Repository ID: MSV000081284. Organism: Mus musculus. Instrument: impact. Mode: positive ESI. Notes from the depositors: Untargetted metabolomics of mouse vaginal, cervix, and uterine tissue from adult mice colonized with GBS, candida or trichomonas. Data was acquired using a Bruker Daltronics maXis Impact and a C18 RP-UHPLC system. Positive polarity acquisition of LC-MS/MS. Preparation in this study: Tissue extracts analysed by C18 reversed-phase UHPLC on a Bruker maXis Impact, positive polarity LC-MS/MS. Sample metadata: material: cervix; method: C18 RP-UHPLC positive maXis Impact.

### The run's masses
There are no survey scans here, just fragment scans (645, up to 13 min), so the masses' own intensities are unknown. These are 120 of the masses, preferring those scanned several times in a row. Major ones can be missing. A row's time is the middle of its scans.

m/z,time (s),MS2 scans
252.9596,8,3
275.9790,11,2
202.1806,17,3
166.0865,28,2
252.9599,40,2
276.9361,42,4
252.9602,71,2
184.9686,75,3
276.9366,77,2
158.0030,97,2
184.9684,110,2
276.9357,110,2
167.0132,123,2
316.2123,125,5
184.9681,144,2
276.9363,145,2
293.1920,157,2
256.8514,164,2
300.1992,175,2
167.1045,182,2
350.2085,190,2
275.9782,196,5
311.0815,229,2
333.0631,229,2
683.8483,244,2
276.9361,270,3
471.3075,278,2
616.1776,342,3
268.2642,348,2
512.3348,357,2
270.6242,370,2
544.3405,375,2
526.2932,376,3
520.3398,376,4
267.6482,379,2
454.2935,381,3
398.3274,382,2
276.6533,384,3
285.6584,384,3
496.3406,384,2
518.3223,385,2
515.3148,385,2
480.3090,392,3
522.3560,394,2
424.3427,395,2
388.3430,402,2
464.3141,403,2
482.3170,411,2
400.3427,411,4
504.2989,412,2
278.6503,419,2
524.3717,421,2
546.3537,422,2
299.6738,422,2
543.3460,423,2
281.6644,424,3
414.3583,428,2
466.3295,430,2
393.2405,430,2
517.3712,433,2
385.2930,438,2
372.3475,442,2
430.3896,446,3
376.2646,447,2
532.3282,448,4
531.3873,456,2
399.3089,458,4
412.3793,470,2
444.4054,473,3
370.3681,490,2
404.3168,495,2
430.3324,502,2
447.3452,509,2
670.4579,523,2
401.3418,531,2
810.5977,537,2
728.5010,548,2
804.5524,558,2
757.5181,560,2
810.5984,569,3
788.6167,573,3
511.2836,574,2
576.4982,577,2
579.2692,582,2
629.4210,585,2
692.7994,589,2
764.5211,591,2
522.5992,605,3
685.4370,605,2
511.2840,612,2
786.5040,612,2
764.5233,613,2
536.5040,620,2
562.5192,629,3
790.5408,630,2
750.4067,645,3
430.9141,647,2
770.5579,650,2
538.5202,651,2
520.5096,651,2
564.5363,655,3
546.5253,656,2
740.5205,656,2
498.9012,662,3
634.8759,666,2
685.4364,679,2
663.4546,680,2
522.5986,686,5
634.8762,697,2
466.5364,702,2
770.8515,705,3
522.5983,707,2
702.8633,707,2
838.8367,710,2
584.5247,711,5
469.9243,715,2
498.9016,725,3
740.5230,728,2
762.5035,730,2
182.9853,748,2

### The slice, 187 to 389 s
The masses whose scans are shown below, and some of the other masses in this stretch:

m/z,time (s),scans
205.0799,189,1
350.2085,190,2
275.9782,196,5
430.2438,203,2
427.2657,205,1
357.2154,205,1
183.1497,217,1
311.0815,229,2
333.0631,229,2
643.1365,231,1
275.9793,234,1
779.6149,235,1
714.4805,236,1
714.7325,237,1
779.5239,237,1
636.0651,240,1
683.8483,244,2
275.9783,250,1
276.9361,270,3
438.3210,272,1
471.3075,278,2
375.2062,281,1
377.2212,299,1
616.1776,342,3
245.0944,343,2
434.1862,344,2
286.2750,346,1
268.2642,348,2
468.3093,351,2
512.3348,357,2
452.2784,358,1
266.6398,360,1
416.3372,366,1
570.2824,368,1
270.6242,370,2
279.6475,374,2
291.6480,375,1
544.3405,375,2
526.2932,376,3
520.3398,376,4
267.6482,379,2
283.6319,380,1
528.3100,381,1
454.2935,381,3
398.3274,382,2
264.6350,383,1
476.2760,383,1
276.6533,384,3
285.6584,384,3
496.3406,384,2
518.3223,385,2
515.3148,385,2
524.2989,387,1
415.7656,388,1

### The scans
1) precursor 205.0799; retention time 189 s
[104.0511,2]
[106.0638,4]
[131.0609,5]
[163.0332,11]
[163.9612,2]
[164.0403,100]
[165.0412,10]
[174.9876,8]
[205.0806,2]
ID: C11H13N2S+; most likely C11H12N2S as [M+H]+. No structure assigned.
Annotated peaks: 131.0609 C8H7N2+ (loss of C3H6S); 163.0332 C8H7N2S+ (loss of C3H6); 164.0403 C8H8N2S+•; 205.0806 precursor

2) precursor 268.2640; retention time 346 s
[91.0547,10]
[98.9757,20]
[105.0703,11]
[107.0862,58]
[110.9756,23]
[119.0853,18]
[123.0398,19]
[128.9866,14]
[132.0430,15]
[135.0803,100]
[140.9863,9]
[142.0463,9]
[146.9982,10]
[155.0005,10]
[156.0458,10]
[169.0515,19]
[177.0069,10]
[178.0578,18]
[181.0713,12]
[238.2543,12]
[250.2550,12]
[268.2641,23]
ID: Composition C17H34NO+; not identified further. A better scan would help confirm this.

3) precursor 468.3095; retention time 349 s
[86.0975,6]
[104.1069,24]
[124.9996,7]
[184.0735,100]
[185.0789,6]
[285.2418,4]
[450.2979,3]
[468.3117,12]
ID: Level 3: LPC 14:0 | C22H46NO7P | [M+H]+.
Annotated peaks: 104.1069 C5H14NO+; 124.9996 C2H6O4P+; 184.0735 C5H15NO4P+; 285.2418 C17H33O3+; 468.3117 precursor

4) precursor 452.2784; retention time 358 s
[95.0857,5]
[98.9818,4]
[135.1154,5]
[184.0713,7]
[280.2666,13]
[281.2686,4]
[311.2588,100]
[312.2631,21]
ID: Composition C21H43NO7P+; not identified further. A better scan would help confirm this.
Annotated peaks: 95.0857 C7H11+; 311.2588 C19H35O3+

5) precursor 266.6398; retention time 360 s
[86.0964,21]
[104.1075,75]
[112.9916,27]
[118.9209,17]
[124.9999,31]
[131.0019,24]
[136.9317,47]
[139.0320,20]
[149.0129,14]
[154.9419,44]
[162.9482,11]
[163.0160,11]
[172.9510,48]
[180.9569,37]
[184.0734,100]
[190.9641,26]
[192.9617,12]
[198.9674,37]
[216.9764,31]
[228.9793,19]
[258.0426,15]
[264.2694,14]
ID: Likely inorganic or metal-containing ion. A better scan would help confirm this.

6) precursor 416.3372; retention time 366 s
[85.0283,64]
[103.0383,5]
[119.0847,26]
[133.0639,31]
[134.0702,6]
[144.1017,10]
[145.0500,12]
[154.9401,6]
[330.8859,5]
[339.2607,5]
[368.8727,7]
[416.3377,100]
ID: acylcarnitine; CAR 16:0;O; C23H45NO5; [M+H]+.
Annotated peaks: 85.0283 C4H5O2+; 103.0383 C4H7O3+; 119.0847 C9H11+; 144.1017 C7H14NO2+; 145.0500 C6H9O4+; 416.3377 precursor

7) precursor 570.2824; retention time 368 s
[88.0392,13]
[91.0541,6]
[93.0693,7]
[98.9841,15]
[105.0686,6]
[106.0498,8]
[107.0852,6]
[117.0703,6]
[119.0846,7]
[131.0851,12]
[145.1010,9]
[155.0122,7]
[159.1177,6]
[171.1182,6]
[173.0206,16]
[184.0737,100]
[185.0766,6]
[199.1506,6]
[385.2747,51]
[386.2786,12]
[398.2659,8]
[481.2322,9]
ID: Probably LPS 22:6, C28H44NO9P, as [M+H]+.
Annotated peaks: 88.0392 C3H6NO2+; 91.0541 C7H7+; 93.0693 C7H9+; 98.9841 H4O4P+; 106.0498 C3H8NO3+; 107.0852 C8H11+; 117.0703 C9H9+; 131.0851 C10H11+; 145.1010 C11H13+; 159.1177 C12H15+; 173.0206 C3H10O6P+; 184.0737 C5H15NO4P+; 385.2747 C25H37O3+

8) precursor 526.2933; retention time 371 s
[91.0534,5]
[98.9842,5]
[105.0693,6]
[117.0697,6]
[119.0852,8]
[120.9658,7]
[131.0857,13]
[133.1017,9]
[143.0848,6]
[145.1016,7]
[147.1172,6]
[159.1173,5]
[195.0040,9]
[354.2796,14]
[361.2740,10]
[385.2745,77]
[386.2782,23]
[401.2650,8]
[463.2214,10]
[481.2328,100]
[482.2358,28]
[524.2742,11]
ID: lysophosphatidylethanolamine; LPE 22:6; C27H44NO7P; [M+H]+.
Annotated peaks: 91.0534 C7H7+; 98.9842 H4O4P+; 105.0693 C8H9+; 117.0697 C9H9+; 119.0852 C9H11+; 131.0857 C10H11+; 133.1017 C10H13+; 143.0848 C11H11+; 145.1016 C11H13+; 147.1172 C11H15+; 159.1173 C12H15+; 354.2796 C24H36NO+; 361.2740 C23H37O3+; 385.2745 C25H37O3+

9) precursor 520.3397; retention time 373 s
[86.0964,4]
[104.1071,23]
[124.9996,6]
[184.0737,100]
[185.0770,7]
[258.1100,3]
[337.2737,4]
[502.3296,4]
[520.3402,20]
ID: Lipid: LPC 18:2 (C26H50NO7P, [M+H]+). The chain is known only by its carbons and double bonds.
Annotated peaks: 86.0964 C5H12N+; 104.1071 C5H14NO+; 124.9996 C2H6O4P+; 184.0737 C5H15NO4P+; 520.3402 precursor

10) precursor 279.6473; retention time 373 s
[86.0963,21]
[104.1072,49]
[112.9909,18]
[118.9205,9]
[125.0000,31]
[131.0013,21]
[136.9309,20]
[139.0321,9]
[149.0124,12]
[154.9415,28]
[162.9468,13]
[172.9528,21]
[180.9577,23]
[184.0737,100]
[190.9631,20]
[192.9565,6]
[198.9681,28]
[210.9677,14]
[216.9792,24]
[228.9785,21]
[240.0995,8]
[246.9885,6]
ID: No confident match or formula.

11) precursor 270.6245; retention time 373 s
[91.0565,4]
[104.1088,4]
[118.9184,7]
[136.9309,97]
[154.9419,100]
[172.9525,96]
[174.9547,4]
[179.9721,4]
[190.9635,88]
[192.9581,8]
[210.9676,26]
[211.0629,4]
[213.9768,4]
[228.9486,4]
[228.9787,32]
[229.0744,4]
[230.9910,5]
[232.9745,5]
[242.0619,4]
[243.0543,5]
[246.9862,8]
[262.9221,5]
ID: Likely inorganic or metal-containing ion.

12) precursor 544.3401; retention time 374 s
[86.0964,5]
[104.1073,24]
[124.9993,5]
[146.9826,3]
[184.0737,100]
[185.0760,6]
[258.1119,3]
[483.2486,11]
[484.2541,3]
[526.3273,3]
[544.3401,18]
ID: Probably LPC 20:4, C28H50NO7P, as [M+H]+.
Annotated peaks: 86.0964 C5H12N+; 104.1073 C5H14NO+; 124.9993 C2H6O4P+; 184.0737 C5H15NO4P+; 544.3401 precursor

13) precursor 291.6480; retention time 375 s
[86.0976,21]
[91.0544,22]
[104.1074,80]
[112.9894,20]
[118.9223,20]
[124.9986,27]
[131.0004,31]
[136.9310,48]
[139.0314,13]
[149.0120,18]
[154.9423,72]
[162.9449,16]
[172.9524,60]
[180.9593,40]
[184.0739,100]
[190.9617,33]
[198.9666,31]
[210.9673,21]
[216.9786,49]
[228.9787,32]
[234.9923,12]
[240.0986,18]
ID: Low-mass fragments fit 91.0544 C7H7+. Possible markers: 91.0544 (benzyl or tropylium).

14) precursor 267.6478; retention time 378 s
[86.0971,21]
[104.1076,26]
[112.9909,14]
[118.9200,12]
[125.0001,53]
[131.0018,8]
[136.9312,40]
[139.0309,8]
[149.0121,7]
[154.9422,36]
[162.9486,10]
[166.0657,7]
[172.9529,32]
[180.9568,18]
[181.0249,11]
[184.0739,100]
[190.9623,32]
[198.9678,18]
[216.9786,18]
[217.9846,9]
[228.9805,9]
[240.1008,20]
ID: Likely inorganic or metal-containing ion. A better scan would help confirm this.

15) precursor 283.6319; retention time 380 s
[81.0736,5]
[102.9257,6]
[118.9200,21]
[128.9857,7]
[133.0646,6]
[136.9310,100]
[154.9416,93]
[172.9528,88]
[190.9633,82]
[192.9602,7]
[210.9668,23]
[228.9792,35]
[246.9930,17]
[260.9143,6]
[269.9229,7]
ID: Likely inorganic or metal-containing ion.

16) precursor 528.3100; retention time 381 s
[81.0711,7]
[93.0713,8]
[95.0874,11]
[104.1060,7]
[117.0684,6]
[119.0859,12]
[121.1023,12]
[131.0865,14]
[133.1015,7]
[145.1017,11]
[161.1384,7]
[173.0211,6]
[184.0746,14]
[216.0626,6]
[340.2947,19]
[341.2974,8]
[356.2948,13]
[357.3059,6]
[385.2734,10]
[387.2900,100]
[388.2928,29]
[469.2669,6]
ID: Ion formula probably C27H47NO7P+. Class: Glycerophospholipids.
Annotated peaks: 119.0859 C9H11+; 121.1023 C9H13+; 131.0865 C10H11+; 133.1015 C10H13+; 145.1017 C11H13+; 173.0211 C3H10O6P+; 216.0626 C5H15NO6P+; 356.2948 C24H38NO+; 387.2900 C25H39O3+

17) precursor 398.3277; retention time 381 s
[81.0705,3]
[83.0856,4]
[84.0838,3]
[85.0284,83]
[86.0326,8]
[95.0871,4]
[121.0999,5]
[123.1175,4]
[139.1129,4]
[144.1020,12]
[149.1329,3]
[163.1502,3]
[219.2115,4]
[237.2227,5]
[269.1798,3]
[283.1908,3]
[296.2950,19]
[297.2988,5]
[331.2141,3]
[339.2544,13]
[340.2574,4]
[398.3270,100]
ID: CAR 16:1, C23H43NO4, [M+H]+; acylcarnitine by its class-specific fragments.
Annotated peaks: 83.0856 C6H11+; 85.0284 C4H5O2+; 123.1175 C9H15+; 139.1129 C9H15O+; 144.1020 C7H14NO2+; 219.2115 C16H27+; 283.1908 C16H27O4+; 296.2950 C19H38NO+; 339.2544 C20H35O4+ (loss of C3H9N); 398.3270 precursor

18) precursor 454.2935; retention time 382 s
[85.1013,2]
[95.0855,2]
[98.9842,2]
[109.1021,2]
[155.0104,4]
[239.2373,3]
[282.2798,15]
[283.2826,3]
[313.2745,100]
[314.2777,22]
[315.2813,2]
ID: lysophosphatidylethanolamine; LPE 16:0; C21H44NO7P; [M+H]+.
Annotated peaks: 155.0104 C3H8O5P+; 282.2798 C18H36NO+; 313.2745 C19H37O3+

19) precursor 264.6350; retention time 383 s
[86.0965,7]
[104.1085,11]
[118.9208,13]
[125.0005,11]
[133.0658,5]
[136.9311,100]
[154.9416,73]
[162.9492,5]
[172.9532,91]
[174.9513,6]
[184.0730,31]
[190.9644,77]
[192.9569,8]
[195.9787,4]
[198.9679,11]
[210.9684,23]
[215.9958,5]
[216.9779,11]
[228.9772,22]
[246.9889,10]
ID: Likely inorganic or metal-containing ion.

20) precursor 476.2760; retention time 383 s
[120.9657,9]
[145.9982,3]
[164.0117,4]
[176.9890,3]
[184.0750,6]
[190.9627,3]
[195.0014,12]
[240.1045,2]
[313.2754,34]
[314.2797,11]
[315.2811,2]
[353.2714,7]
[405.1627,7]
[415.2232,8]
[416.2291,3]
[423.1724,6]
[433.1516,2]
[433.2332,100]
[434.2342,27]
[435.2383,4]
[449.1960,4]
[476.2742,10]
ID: Comes out with scan 18, and together they fit one molecule, C21H44NO7P, as [M+H]+ there and [M+Na]+ here. Tentatively the lipid LPE 16:0 (C21H44NO7P, [M+Na]+).
Annotated peaks: 184.0750 C12H10NO+; 313.2754 C19H37O3+; 415.2232 C19H37NaO6P+ (loss of C2H7NO); 433.2332 C19H39NaO7P+ (loss of C2H5N); 476.2742 precursor

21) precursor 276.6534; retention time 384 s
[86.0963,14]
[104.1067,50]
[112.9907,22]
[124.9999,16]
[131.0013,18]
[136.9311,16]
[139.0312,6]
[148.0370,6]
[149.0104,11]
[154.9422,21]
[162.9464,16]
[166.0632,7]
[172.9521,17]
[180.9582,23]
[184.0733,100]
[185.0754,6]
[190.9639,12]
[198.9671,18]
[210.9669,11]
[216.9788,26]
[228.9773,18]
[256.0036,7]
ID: Likely inorganic or metal-containing ion. A better scan would help confirm this.

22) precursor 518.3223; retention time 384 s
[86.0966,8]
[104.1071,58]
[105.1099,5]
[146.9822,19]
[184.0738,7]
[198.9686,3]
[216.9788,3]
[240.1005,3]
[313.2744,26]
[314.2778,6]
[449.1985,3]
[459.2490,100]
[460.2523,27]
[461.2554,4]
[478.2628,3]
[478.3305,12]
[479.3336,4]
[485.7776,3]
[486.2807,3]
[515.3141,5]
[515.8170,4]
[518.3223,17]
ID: [M+Na]+ of C24H50NO7P. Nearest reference: LPC 16:0; the fit is partial.
Annotated peaks: 86.0966 C5H12N+; 104.1071 C5H14NO+; 146.9822 C2H5NaO4P+; 313.2744 C19H37O3+; 459.2490 C21H41NaO7P+ (loss of C3H9N)

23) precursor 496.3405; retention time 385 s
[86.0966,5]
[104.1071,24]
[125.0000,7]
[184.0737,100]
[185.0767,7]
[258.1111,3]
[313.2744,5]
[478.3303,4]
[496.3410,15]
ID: Elutes with scan 22, and the two masses fit one molecule, C24H50NO7P, as [M+Na]+ there and [M+H]+ here. Lipid: LPC 16:0 (C24H50NO7P, [M+H]+). The spectrum gives chain length, not branching or attachment site.
Annotated peaks: 86.0966 C5H12N+; 104.1071 C5H14NO+; 125.0000 C2H6O4P+; 184.0737 C5H15NO4P+; 313.2744 C19H37O3+; 496.3410 precursor

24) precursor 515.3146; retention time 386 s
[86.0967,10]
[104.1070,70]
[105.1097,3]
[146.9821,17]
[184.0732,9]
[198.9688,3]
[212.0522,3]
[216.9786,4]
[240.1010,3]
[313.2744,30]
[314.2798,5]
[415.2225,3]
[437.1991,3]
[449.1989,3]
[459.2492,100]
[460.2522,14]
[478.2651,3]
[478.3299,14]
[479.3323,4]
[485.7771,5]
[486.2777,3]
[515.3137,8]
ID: Low-mass fragments fit 104.1070 C5H14NO+, 86.0967 C5H12N+. Possible markers: 104.1070 (choline).

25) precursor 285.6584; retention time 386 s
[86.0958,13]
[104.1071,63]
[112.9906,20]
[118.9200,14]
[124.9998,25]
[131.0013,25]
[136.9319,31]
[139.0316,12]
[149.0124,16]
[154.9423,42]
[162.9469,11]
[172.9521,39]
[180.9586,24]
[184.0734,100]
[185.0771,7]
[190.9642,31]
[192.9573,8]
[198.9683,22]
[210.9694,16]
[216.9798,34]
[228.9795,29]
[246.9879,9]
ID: Likely inorganic or metal-containing ion. A better scan would help confirm this.

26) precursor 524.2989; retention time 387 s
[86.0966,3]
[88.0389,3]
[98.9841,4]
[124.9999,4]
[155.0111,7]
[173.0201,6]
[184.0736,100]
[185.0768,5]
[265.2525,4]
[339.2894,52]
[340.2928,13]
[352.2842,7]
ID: [M+H]+ of LPS 18:1, C24H46NO9P.
Annotated peaks: 98.9841 H4O4P+; 124.9999 C2H6O4P+; 155.0111 C3H8O5P+; 184.0736 C5H15NO4P+; 339.2894 C21H39O3+; 352.2842 C21H38NO3+

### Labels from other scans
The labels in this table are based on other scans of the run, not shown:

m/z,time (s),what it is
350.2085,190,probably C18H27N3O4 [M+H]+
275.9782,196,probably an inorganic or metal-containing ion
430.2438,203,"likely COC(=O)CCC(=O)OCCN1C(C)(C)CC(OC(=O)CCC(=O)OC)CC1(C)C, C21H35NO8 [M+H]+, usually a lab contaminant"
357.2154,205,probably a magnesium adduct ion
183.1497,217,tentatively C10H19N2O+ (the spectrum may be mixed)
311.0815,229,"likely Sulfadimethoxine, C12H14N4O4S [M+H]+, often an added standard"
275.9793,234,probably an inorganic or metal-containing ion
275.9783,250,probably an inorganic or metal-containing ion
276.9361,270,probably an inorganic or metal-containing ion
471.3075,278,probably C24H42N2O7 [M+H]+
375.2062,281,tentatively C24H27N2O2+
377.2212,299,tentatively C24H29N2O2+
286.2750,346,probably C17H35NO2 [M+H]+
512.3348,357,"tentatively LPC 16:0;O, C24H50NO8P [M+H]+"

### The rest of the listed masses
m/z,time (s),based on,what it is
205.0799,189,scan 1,probably C11H12N2S [M+H]+
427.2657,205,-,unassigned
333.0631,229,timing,"probably [M+Na]+ of the molecule that gives 311.0815 (likely Sulfadimethoxine), often an added standard"
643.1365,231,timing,"probably [2M+Na]+ of the molecule that gives 311.0815 (likely Sulfadimethoxine), often an added standard"
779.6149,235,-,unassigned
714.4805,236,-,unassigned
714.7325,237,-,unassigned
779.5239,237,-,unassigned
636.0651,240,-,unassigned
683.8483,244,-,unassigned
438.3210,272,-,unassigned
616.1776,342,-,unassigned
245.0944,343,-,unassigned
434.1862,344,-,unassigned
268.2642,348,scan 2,probably C17H34NO+
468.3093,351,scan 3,"LPC 14:0, C22H46NO7P [M+H]+"
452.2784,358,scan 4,probably C21H43NO7P+
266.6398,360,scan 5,probably an inorganic or metal-containing ion
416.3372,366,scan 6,"CAR 16:0;O, C23H45NO5 [M+H]+"
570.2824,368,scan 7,"likely LPS 22:6, C28H44NO9P [M+H]+"
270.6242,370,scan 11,probably an inorganic or metal-containing ion
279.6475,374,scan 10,unassigned
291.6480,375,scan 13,unassigned
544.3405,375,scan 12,"likely LPC 20:4, C28H50NO7P [M+H]+"
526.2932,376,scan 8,"LPE 22:6, C27H44NO7P [M+H]+"
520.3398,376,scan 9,"LPC 18:2, C26H50NO7P [M+H]+"
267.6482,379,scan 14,probably an inorganic or metal-containing ion
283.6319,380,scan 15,probably an inorganic or metal-containing ion
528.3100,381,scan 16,tentatively C27H47NO7P+
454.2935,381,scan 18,"LPE 16:0, C21H44NO7P [M+H]+"
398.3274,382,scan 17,"CAR 16:1, C23H43NO4 [M+H]+"
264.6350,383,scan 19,probably an inorganic or metal-containing ion
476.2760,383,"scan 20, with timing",probably [M+Na]+ of the molecule that gives 454.2935 (LPE 16:0)
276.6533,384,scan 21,probably an inorganic or metal-containing ion
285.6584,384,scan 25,probably an inorganic or metal-containing ion
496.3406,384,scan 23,"LPC 16:0, C24H50NO7P [M+H]+"
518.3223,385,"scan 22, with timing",probably [M+Na]+ of the molecule that gives 496.3406 (LPC 16:0)
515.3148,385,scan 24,unassigned
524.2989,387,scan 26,"LPS 18:1, C24H46NO9P [M+H]+"
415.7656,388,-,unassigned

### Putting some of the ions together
- At 229 s, 3 masses probably come from one molecule, likely Sulfadimethoxine (C12H14N4O4S), often an added standard: 311.0815 [M+H]+, 333.0631 [M+Na]+ and 643.1365 [2M+Na]+.
- At 381 s, 2 masses probably come from one molecule, LPE 16:0 (C21H44NO7P): 454.2935 [M+H]+ and 476.2760 [M+Na]+.
- At 384 s, 2 masses probably come from one molecule, LPC 16:0 (C24H50NO7P): 496.3406 [M+H]+ and 518.3223 [M+Na]+.